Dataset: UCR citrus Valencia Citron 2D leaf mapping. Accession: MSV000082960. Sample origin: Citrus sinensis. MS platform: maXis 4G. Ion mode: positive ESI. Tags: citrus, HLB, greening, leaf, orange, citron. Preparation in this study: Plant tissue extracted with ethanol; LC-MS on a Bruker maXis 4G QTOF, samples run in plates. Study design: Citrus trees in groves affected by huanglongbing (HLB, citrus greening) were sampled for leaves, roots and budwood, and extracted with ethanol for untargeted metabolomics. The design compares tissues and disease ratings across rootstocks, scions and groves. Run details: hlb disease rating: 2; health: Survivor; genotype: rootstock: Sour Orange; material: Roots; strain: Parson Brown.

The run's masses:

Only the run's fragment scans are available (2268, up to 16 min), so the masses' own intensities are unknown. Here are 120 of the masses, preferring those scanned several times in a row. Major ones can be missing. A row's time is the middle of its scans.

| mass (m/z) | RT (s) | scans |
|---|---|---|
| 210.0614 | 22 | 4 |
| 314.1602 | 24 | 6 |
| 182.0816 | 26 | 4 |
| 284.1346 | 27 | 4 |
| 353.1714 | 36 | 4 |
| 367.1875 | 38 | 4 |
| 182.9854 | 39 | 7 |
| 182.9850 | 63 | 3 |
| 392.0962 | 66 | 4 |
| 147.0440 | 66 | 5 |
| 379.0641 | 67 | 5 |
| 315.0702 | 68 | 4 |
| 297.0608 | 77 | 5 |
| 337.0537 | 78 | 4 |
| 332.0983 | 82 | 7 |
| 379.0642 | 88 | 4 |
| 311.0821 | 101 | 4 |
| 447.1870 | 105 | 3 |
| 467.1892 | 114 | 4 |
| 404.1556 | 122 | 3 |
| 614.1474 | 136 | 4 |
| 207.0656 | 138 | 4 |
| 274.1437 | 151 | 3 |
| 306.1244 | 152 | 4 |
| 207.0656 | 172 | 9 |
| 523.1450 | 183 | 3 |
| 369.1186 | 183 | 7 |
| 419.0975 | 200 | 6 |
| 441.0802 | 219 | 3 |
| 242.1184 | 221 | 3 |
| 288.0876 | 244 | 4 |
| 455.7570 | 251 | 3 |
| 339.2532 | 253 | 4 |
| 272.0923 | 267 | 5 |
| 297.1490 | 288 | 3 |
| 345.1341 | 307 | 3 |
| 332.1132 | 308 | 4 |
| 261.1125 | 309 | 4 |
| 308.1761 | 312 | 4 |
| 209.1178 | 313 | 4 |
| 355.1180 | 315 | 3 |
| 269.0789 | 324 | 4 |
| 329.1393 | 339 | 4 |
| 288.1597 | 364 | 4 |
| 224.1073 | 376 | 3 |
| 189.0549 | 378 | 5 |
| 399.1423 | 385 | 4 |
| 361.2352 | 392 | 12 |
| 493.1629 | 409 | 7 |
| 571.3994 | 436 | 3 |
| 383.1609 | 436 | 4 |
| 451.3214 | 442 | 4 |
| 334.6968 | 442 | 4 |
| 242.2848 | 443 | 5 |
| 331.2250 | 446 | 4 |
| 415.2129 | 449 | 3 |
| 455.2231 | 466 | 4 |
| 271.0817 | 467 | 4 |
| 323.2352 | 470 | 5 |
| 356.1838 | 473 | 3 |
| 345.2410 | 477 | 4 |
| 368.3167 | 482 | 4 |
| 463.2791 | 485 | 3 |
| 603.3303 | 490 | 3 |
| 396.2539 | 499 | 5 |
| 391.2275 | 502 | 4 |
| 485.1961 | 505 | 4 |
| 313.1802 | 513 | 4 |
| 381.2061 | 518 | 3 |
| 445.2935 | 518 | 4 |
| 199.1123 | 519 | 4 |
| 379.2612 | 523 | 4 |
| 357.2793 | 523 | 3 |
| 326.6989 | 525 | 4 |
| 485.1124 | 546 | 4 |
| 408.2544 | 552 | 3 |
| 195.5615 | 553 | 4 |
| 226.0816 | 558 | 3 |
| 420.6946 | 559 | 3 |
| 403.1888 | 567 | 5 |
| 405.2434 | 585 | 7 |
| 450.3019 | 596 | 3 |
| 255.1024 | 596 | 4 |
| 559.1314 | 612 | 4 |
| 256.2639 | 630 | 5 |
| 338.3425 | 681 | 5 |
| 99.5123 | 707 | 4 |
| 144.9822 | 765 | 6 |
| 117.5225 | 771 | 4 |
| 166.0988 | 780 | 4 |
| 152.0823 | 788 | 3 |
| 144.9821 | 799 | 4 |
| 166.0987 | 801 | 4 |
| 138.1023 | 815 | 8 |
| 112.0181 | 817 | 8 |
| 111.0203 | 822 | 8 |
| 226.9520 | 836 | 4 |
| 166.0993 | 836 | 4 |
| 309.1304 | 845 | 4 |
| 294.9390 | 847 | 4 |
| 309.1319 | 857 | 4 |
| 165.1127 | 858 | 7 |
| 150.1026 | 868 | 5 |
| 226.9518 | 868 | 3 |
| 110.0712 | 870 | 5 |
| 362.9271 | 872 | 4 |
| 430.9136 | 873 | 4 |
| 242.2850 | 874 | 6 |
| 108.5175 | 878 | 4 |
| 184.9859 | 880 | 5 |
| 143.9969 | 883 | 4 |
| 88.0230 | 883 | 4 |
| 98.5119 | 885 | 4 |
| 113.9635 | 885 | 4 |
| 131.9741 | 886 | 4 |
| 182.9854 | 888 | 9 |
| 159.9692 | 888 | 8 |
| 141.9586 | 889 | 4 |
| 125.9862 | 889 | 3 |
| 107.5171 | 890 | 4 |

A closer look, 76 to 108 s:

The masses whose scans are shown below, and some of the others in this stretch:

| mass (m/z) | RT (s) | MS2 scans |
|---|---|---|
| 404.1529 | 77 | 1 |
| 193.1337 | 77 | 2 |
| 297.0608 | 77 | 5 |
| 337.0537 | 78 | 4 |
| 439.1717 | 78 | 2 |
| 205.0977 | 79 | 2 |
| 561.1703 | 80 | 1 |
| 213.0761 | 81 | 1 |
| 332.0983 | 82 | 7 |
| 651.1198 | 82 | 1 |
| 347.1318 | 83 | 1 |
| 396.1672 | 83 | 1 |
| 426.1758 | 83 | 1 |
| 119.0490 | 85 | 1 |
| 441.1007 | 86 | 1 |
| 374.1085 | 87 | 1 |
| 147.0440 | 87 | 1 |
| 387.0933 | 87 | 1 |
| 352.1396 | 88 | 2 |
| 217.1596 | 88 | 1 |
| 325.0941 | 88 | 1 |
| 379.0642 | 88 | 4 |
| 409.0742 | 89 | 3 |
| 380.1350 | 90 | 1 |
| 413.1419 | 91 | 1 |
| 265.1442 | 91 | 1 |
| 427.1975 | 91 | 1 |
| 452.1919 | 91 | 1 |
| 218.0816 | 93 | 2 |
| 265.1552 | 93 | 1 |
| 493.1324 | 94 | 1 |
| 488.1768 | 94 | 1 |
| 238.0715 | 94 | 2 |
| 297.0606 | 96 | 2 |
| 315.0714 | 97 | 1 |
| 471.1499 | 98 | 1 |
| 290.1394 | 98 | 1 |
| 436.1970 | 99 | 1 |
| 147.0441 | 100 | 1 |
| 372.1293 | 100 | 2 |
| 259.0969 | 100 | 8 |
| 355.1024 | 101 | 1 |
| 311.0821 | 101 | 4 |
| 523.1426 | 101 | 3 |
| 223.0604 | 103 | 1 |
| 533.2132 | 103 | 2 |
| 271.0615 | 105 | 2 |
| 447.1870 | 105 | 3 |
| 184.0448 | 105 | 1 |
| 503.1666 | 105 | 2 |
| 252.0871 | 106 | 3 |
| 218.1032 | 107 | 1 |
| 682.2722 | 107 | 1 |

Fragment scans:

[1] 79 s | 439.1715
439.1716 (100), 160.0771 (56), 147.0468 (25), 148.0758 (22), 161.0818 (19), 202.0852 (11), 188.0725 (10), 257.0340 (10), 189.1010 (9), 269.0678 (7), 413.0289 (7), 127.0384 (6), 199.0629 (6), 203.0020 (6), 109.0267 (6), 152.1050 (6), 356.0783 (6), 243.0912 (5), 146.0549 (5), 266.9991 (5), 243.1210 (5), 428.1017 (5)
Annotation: The ion is C20H27N2O9+. A better scan would help confirm this.

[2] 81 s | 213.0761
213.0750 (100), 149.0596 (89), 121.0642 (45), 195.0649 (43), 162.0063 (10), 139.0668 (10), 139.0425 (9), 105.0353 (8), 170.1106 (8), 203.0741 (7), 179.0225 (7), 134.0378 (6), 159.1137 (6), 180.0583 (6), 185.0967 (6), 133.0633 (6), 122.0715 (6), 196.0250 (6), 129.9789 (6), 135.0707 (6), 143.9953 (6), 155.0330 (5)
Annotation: C10H13O5+; most likely C10H12O5 as [M+H]+. No structure assigned. Estimated probability 0.82.
Fragment ions: 121.0642 = C8H9O+ (loss of C2H4O4); 149.0596 = C9H9O2+ (loss of CH2O2 + H2O); 155.0330 = C7H7O4+ (loss of C3H6O); 195.0649 = C10H11O4+ (loss of H2O); 213.0750 = C10H13O5+ precursor

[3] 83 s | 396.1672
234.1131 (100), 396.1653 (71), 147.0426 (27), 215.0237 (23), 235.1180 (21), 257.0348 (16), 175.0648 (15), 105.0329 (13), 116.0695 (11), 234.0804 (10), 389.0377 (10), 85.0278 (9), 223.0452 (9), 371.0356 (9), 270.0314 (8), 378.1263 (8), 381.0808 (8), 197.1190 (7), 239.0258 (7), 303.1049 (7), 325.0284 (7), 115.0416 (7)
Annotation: The ion is C19H26NO8+. A better scan would help confirm this.

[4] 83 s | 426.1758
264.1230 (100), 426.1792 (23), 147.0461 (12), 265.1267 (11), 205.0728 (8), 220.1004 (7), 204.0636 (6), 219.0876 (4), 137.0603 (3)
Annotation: C20H28NO9+; most likely C20H27NO9 as [M+H]+. No structure assigned. Estimated probability 0.85.
Fragment ions: 264.1230 = C14H18NO4+ (loss of C6H10O5); 426.1792 = C20H28NO9+ precursor

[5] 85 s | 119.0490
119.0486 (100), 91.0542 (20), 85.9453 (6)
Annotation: The ion is C8H7O+. A better scan would help confirm this. Estimated probability 0.97.
Fragment ions: 91.0542 = C7H7+ (loss of CO); 119.0486 = C8H7O+ precursor

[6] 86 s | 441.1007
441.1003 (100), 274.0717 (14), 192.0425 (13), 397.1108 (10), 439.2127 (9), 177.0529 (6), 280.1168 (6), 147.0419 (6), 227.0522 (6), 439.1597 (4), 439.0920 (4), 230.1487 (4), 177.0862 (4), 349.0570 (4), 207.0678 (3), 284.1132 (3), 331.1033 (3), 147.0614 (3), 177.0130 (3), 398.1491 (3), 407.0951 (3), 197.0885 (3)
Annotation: Best ion formula, uncertain: C17H22NaO12+. A better scan would help confirm this.

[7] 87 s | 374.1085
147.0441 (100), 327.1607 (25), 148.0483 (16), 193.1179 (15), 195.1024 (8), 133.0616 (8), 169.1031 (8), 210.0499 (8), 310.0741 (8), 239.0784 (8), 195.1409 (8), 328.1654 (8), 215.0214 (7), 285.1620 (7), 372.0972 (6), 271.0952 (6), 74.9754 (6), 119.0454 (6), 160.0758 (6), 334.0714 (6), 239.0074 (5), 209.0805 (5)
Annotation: C15H20NO10+; most likely C15H16O10 as [M+NH4]+. No structure assigned. This ion alone may not settle the call. Estimated probability 0.75.
Fragment ions: 147.0441 = C9H7O2+; 160.0758 = C10H10NO+; 195.1024 = C11H15O3+ (loss of C4H5NO7); 209.0805 = C11H13O4+ (loss of C4H7NO6)

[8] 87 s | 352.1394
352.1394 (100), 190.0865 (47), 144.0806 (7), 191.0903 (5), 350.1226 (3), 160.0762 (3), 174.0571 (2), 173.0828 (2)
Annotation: C17H22NO7+; most likely C17H21NO7 as [M+H]+. No structure assigned. Estimated probability 0.91.
Fragment ions: 144.0806 = C10H10N+; 160.0762 = C10H10NO+ (loss of C7H12O6); 190.0865 = C11H12NO2+ (loss of C6H10O5); 352.1394 = C17H22NO7+ precursor
Candidates for C17H21NO7 [M+H]+, with the chance of each: Cn1c(=O)cc(COC2OC(CO)C(O)C(O)C2O)c2ccccc21 (in silico): 0.09; Cn1c(COC2OC(CO)C(O)C(O)C2O)cc(=O)c2ccccc21 (in silico): 0.08; other: 0.83

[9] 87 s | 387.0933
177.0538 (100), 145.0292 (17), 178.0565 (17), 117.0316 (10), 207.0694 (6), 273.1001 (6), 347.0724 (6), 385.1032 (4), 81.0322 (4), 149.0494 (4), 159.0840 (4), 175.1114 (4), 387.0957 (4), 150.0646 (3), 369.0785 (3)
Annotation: C16H19O11+; most likely C16H18O11 as [M+H]+. No structure assigned. A better scan would help confirm this. Estimated probability 0.91.
Fragment ions: 145.0292 = C9H5O2+; 177.0538 = C10H9O3+; 387.0957 = C16H19O11+ precursor

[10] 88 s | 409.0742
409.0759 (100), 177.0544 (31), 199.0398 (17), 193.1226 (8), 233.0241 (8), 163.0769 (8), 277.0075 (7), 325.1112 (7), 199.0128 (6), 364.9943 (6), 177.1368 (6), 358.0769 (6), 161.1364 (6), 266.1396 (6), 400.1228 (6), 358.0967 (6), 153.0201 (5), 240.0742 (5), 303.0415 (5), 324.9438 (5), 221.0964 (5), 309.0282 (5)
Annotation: Appears at about the same time as scan 9, and the two masses fit one molecule, C16H18O11, as [M+H]+ there and [M+Na]+ here. That would make the ion C16H18NaO11+.

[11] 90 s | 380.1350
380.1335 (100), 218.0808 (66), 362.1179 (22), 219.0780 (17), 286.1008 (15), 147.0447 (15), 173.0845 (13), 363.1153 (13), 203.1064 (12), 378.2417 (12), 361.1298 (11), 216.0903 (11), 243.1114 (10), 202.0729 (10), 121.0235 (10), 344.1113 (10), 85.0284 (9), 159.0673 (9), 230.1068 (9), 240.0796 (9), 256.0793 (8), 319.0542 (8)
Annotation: Best ion formula, uncertain: C18H22NO8+.

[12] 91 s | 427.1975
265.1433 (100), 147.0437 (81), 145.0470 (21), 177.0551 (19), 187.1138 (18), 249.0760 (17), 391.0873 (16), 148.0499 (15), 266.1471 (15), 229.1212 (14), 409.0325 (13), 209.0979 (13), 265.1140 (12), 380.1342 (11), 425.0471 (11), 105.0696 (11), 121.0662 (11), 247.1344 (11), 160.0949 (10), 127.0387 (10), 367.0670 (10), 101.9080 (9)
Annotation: Best ion formula, uncertain: C21H31O9+. Estimated probability 0.81.
Fragment ions: 105.0696 = C8H9+; 127.0387 = C6H7O3+; 147.0437 = C9H7O2+; 177.0551 = C10H9O3+; 249.0760 = C13H13O5+ (loss of C8H18O4); 265.1433 = C15H21O4+ (loss of C6H10O5)

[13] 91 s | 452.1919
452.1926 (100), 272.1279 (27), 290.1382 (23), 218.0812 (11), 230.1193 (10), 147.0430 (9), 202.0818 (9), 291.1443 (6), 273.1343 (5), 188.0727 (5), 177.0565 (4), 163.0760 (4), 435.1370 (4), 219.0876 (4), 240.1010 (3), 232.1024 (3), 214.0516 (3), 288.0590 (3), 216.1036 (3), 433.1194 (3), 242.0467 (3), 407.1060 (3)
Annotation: Best ion formula, uncertain: C22H30NO9+. A better scan would help confirm this. Estimated probability 0.75.
Fragment ions: 163.0760 = C10H11O2+; 177.0565 = C13H7N+•; 218.0812 = C12H12NO3+; 240.1010 = C15H14NO2+; 272.1279 = C16H18NO3+ (loss of C6H12O6); 290.1382 = C16H20NO4+ (loss of C6H10O5); 452.1926 = C22H30NO9+ precursor

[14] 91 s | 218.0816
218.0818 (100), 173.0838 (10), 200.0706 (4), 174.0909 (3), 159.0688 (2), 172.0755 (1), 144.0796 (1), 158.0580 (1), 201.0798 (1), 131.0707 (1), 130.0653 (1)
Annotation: The ion is C12H12NO3+. Estimated probability 1.00. Class: Quinolines and derivatives.
Fragment ions: 130.0653 = C9H8N+ (loss of C3H4O3); 172.0755 = C11H10NO+ (loss of CH2O2); 173.0838 = C11H11NO+•; 174.0909 = C11H12NO+ (loss of CO2); 200.0706 = C12H10NO2+ (loss of H2O); 218.0818 = C12H12NO3+ precursor

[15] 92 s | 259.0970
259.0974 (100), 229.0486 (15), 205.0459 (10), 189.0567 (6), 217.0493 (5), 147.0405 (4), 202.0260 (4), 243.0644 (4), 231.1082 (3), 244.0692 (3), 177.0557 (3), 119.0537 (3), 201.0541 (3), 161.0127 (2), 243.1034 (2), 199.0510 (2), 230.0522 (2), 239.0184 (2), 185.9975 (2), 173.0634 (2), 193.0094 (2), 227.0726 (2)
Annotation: The ion is C15H15O4+.

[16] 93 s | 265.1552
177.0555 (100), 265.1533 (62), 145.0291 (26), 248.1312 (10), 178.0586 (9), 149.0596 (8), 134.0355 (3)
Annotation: The ion is C14H21N2O3+. A better scan would help confirm this.

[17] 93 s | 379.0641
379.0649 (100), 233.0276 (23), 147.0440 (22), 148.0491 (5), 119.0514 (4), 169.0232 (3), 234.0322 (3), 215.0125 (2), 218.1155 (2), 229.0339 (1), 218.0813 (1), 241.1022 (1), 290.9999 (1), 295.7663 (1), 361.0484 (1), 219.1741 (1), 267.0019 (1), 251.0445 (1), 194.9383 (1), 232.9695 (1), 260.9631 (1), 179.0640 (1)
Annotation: Appears at about the same time as scan 7, and the two masses fit one molecule, C15H16O10, as [M+NH4]+ there and [M+Na]+ here. [M+Na]+ of C15H16O10; a weak lead is Coumaroyl + C6H9O8, O=C(C=Cc1ccc(O)cc1)OC(C(=O)O)C(O)C(O)C(O)C(=O)O or something close to it. A better scan would help confirm this. Estimated probability 0.54.
Fragment ions: 147.0440 = C9H7O2+; 229.0339 = C9H9O7+ (loss of C6H7NaO3); 233.0276 = C6H10NaO8+ (loss of C9H6O2); 379.0649 = C15H16NaO10+ precursor
Candidates for C15H16O10 [M+Na]+, with the chance of each: Coumaroyl + C6H9O8, O=C(C=Cc1ccc(O)cc1)OC(C(=O)O)C(O)C(O)C(O)C(=O)O: 0.22; other: 0.78

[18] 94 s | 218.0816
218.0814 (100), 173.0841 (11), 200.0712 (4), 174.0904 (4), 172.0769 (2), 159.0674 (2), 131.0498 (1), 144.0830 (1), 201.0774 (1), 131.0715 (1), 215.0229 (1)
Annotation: Tentatively 2-(1-methyl-4-oxoquinolin-2-yl)acetic acid, Cn1c(CC(=O)O)cc(=O)c2ccccc21 (C12H11NO3, [M+H]+). Estimated probability 0.55. Class: Quinolines and derivatives.
Fragment ions: 131.0498 = C9H7O+ (loss of C3H5NO2); 159.0674 = C10H9NO+•; 173.0841 = C11H11NO+•; 200.0712 = C12H10NO2+ (loss of H2O); 218.0814 = C12H12NO3+ precursor
Candidates for C12H11NO3 [M+H]+, with the chance of each: 2-(1-methyl-4-oxoquinolin-2-yl)acetic acid, Cn1c(CC(=O)O)cc(=O)c2ccccc21: 0.55; 2-(1-methyl-2-oxoquinolin-4-yl)acetic acid, Cn1c(=O)cc(CC(=O)O)c2ccccc21: 0.06; other: 0.39

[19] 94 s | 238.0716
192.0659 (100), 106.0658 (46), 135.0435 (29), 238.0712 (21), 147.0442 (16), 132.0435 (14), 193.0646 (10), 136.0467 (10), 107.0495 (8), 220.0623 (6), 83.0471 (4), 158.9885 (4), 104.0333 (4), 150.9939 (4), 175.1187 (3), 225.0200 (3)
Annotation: [M+H]+ of C11H11NO5, probably 3-[[carboxy(phenyl)methyl]amino]-3-oxopropanoic acid, O=C(O)CC(=O)NC(C(=O)O)c1ccccc1. Estimated probability 0.71. Class: Carboxylic acids and derivatives.
Fragment ions: 106.0658 = C7H8N+ (loss of C4H4O5); 107.0495 = C7H7O+ (loss of C4H5NO4); 132.0435 = C8H6NO+ (loss of C3H6O4); 135.0435 = C8H7O2+ (piece *C(C(=O)O)c1ccccc1); 147.0442 = C9H7O2+ (loss of C2H5NO3); 192.0659 = C10H10NO3+ (loss of CH2O2); 238.0712 = C11H12NO5+ precursor
Candidates for C11H11NO5 [M+H]+, with the chance of each: 3-[[carboxy(phenyl)methyl]amino]-3-oxopropanoic acid, O=C(O)CC(=O)NC(C(=O)O)c1ccccc1: 0.71; other: 0.29

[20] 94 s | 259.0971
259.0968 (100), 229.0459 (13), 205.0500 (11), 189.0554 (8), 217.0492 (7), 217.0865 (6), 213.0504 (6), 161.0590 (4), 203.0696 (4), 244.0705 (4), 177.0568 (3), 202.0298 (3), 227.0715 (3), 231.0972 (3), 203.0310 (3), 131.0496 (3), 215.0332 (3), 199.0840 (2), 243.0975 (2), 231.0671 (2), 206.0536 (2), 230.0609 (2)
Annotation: The ion is C15H15O4+. A better scan would help confirm this.

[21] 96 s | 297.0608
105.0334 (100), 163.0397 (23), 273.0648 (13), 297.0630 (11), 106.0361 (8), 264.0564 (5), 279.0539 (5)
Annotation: C13H13O8+; most likely C13H12O8 as [M+H]+. No structure assigned. A better scan would help confirm this. Estimated probability 0.71.
Fragment ions: 105.0334 = C7H5O+ (loss of C6H8O7); 163.0397 = C9H7O3+ (loss of C4H6O5); 297.0630 = C13H13O8+ precursor
Candidates for C13H12O8 [M+H]+, with the chance of each: 2-(2-benzoyloxy-2-oxoethyl)-2-hydroxybutanedioic acid, O=C(O)CC(O)(CC(=O)OC(=O)c1ccccc1)C(=O)O: 0.07; 2-benzoyloxypropane-1,2,3-tricarboxylic acid, O=C(O)CC(CC(=O)O)(OC(=O)c1ccccc1)C(=O)O: 0.05; other: 0.88

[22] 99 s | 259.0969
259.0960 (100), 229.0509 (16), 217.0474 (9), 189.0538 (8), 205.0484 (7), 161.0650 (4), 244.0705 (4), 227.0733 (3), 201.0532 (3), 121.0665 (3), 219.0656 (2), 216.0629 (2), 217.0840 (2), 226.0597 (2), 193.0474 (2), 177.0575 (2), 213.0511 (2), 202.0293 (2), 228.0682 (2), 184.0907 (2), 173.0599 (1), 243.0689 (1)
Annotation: The ion is C15H15O4+. A better scan would help confirm this.

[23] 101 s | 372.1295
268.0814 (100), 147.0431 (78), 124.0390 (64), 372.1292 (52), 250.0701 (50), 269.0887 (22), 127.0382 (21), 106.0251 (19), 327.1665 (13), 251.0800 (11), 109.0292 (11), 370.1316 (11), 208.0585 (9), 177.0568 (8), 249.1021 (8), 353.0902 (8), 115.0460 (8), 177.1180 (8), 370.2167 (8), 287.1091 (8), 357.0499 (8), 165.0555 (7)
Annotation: C16H22NO9+; most likely C16H21NO9 as [M+H]+. No structure assigned. A better scan would help confirm this. Estimated probability 0.92.
Fragment ions: 109.0292 = C6H5O2+; 124.0390 = C6H6NO2+; 127.0382 = C6H7O3+; 147.0431 = C9H7O2+; 165.0555 = C9H9O3+; 250.0701 = C12H12NO5+ (loss of C4H10O4); 268.0814 = C12H14NO6+ (loss of C4H8O3); 269.0887 = C12H15NO6+•; 372.1292 = C16H22NO9+ precursor
Candidates for C16H21NO9 [M+H]+, with the chance of each: CC(C)(OC1OC(COC(=O)c2cccnc2)C(O)C(O)C1O)C(=O)O (in silico): 0.12; other: 0.88

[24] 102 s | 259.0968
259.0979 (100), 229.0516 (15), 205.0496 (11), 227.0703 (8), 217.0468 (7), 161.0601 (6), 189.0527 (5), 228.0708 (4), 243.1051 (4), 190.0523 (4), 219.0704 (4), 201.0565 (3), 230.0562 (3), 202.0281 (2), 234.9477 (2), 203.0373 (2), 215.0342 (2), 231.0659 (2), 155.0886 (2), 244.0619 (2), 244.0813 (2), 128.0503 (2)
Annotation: C15H15O4+; most likely C15H14O4 as [M+H]+. No structure assigned.

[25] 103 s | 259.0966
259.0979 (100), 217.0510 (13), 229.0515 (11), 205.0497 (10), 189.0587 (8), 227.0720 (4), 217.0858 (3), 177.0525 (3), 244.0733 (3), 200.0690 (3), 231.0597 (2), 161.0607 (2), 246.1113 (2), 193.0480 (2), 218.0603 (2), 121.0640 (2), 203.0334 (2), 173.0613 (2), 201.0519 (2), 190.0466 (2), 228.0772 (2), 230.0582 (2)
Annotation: The ion is C15H15O4+. A better scan would help confirm this.

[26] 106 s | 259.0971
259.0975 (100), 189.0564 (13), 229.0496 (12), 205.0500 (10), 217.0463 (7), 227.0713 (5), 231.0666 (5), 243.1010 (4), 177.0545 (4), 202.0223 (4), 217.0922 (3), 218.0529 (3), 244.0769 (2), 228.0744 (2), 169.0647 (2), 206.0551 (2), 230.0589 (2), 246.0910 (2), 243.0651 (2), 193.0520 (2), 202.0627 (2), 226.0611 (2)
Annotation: C15H15O4+; most likely C15H14O4 as [M+H]+. No structure assigned.

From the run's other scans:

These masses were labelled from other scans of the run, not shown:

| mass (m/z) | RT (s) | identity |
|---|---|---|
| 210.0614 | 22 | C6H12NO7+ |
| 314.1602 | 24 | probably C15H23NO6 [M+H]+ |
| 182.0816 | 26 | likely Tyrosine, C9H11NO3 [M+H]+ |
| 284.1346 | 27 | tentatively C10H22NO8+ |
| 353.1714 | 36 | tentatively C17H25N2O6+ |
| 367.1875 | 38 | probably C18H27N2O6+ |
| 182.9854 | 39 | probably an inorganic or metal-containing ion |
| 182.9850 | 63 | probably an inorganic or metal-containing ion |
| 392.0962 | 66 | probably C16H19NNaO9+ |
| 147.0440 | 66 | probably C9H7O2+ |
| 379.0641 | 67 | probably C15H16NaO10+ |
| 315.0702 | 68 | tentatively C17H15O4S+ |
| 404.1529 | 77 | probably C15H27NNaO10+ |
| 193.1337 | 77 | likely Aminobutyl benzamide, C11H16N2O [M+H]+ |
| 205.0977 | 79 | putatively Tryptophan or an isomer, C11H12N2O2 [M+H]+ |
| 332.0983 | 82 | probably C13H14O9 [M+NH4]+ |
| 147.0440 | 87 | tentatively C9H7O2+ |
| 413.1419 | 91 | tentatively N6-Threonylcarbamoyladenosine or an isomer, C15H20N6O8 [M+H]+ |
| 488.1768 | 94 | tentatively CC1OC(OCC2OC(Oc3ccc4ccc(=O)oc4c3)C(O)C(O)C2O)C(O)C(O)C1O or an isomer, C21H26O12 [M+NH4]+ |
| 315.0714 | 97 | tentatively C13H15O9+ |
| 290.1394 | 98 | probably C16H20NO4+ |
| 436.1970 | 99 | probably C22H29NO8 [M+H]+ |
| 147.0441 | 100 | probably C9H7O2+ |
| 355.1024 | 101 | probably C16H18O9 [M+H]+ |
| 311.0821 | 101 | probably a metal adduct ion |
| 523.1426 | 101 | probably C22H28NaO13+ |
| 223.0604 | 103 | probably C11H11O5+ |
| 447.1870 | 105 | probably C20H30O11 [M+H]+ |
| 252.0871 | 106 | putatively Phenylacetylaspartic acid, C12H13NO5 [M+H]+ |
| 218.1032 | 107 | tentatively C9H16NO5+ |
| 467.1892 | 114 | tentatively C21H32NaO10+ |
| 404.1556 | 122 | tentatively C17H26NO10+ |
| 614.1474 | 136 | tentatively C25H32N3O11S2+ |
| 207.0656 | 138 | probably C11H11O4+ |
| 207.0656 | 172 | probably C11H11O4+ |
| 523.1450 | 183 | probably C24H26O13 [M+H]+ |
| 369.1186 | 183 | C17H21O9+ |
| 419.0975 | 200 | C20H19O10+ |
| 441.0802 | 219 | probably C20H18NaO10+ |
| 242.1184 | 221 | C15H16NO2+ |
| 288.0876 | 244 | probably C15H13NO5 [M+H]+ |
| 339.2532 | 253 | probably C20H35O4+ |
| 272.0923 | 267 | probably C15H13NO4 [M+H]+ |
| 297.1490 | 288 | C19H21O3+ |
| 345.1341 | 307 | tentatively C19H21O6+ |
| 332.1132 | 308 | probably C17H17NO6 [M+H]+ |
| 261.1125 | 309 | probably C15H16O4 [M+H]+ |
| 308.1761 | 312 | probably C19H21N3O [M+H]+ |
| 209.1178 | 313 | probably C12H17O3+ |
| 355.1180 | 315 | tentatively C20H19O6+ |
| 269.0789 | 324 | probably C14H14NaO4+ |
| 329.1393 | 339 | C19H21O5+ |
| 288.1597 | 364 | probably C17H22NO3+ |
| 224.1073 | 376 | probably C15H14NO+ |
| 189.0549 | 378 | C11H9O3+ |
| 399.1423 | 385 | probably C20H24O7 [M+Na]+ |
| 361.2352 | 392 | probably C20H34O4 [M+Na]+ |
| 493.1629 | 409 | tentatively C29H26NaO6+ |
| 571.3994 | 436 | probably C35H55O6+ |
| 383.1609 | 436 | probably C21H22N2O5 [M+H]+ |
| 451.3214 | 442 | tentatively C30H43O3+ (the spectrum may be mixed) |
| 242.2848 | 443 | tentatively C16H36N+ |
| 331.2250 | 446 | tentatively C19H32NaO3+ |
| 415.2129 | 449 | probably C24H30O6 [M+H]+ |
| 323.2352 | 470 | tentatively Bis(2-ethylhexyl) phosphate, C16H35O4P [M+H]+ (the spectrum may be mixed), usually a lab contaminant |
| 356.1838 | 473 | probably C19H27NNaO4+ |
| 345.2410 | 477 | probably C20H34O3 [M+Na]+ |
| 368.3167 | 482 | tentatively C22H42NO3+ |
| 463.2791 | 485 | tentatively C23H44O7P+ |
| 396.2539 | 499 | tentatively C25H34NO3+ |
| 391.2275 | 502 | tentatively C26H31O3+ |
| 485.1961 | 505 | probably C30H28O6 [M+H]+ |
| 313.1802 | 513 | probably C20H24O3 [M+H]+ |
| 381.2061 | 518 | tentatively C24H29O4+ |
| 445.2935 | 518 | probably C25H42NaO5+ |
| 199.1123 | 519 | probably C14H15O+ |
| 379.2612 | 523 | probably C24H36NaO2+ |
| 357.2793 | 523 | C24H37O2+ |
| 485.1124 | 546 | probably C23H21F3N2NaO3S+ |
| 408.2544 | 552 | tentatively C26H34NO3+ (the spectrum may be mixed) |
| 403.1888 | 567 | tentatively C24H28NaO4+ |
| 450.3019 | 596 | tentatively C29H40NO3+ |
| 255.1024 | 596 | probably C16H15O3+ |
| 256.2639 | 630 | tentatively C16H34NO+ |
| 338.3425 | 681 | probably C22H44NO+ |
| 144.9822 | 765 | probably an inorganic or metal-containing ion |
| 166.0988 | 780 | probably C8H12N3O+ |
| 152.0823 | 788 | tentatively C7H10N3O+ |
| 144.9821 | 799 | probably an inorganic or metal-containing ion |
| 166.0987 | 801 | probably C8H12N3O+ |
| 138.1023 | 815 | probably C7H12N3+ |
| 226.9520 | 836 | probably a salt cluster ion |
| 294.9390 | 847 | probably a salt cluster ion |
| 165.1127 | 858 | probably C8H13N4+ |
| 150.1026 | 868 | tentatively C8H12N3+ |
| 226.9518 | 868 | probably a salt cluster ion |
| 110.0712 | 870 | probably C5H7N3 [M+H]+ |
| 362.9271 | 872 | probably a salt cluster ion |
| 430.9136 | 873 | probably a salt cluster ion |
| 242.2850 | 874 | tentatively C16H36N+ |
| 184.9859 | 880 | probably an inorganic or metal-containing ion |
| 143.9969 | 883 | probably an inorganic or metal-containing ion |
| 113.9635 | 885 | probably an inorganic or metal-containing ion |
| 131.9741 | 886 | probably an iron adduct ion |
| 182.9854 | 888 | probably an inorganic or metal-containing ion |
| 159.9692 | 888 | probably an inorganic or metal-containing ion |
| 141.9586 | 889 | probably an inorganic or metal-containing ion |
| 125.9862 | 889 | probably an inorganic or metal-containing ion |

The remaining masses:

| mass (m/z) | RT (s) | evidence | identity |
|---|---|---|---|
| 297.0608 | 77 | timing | probably [M+H-H2O]+ of the molecule that gives 332.0983 (C13H14O9) |
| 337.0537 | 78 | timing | probably [M+Na]+ of the molecule that gives 332.0983 (C13H14O9) |
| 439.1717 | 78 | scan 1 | probably C20H27N2O9+ |
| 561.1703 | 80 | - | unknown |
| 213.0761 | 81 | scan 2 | probably C10H12O5 [M+H]+ |
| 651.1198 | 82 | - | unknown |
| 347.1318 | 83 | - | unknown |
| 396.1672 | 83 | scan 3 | probably C19H26NO8+ |
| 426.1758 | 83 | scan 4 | probably C20H27NO9 [M+H]+ |
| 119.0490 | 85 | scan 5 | probably C8H7O+ |
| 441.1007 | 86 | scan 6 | tentatively C17H22NaO12+ |
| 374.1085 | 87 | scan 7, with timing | probably [M+NH4]+ of the molecule that gives 379.0642 (tentatively Coumaroyl + C6H9O8 or an isomer) |
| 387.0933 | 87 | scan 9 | probably C16H18O11 [M+H]+ |
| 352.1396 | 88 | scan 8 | probably C17H21NO7 [M+H]+ |
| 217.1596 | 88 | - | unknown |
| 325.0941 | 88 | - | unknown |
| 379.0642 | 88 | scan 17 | tentatively Coumaroyl + C6H9O8 or an isomer, C15H16O10 [M+Na]+ |
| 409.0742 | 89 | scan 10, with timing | probably [M+Na]+ of the molecule that gives 387.0933 (C16H18O11) |
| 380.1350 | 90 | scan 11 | tentatively C18H22NO8+ |
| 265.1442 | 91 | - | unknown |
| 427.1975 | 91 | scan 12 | tentatively C21H31O9+ |
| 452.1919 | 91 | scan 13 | tentatively C22H30NO9+ |
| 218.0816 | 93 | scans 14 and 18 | tentatively 2-(1-methyl-4-oxoquinolin-2-yl)acetic acid, C12H11NO3 [M+H]+ |
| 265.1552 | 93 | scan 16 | probably C14H21N2O3+ |
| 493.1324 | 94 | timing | probably [M+Na]+ of the molecule that gives 488.1768 (C21H26O12) |
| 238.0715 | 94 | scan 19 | likely 3-[[carboxy(phenyl)methyl]amino]-3-oxopropanoic acid, C11H11NO5 [M+H]+ |
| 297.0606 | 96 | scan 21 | probably C13H12O8 [M+H]+ |
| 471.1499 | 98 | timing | probably [M+H]+ of the molecule that gives 488.1768 (C21H26O12) |
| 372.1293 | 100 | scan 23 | probably C16H21NO9 [M+H]+ |
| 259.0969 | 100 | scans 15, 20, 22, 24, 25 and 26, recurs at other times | probably C15H14O4 [M+H]+ (perhaps background, or a peak's tail) |
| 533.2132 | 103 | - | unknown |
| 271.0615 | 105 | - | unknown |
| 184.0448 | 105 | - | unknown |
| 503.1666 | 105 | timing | probably [2M+H]+ of the molecule that gives 252.0871 (putatively Phenylacetylaspartic acid) |
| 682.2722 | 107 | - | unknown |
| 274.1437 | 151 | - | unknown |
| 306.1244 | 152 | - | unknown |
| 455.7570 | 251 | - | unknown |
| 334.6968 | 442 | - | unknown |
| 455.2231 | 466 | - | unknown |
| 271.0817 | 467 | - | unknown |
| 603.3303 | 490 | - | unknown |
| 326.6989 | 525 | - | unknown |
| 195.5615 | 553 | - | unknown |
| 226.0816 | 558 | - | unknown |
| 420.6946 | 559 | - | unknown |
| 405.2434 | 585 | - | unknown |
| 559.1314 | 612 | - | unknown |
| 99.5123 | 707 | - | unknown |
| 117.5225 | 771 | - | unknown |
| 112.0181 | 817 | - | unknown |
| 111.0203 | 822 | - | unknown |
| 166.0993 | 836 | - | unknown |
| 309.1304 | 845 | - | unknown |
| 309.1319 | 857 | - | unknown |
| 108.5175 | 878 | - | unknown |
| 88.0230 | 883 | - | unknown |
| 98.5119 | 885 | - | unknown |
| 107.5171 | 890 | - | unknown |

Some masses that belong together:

- At 82 s, 3 masses probably come from one molecule, C13H14O9: 332.0983 [M+NH4]+, 337.0537 [M+Na]+ and 297.0608 [M+H-H2O]+.
- At 87 s, 2 masses probably come from one molecule, C16H18O11: 387.0933 [M+H]+ and 409.0742 [M+Na]+.
- At 88 s, 2 masses probably come from one molecule, tentatively Coumaroyl + C6H9O8 or an isomer (C15H16O10): 379.0642 [M+Na]+ and 374.1085 [M+NH4]+.
- At 94 s, 3 masses probably come from one molecule, tentatively CC1OC(OCC2OC(Oc3ccc4ccc(=O)oc4c3)C(O)C(O)C2O)C(O)C(O)C1O or an isomer (C21H26O12): 488.1768 [M+NH4]+, 471.1499 [M+H]+ and 493.1324 [M+Na]+.
- At 106 s, 2 masses probably come from one molecule, putatively Phenylacetylaspartic acid (C12H13NO5): 252.0871 [M+H]+ and 503.1666 [2M+H]+.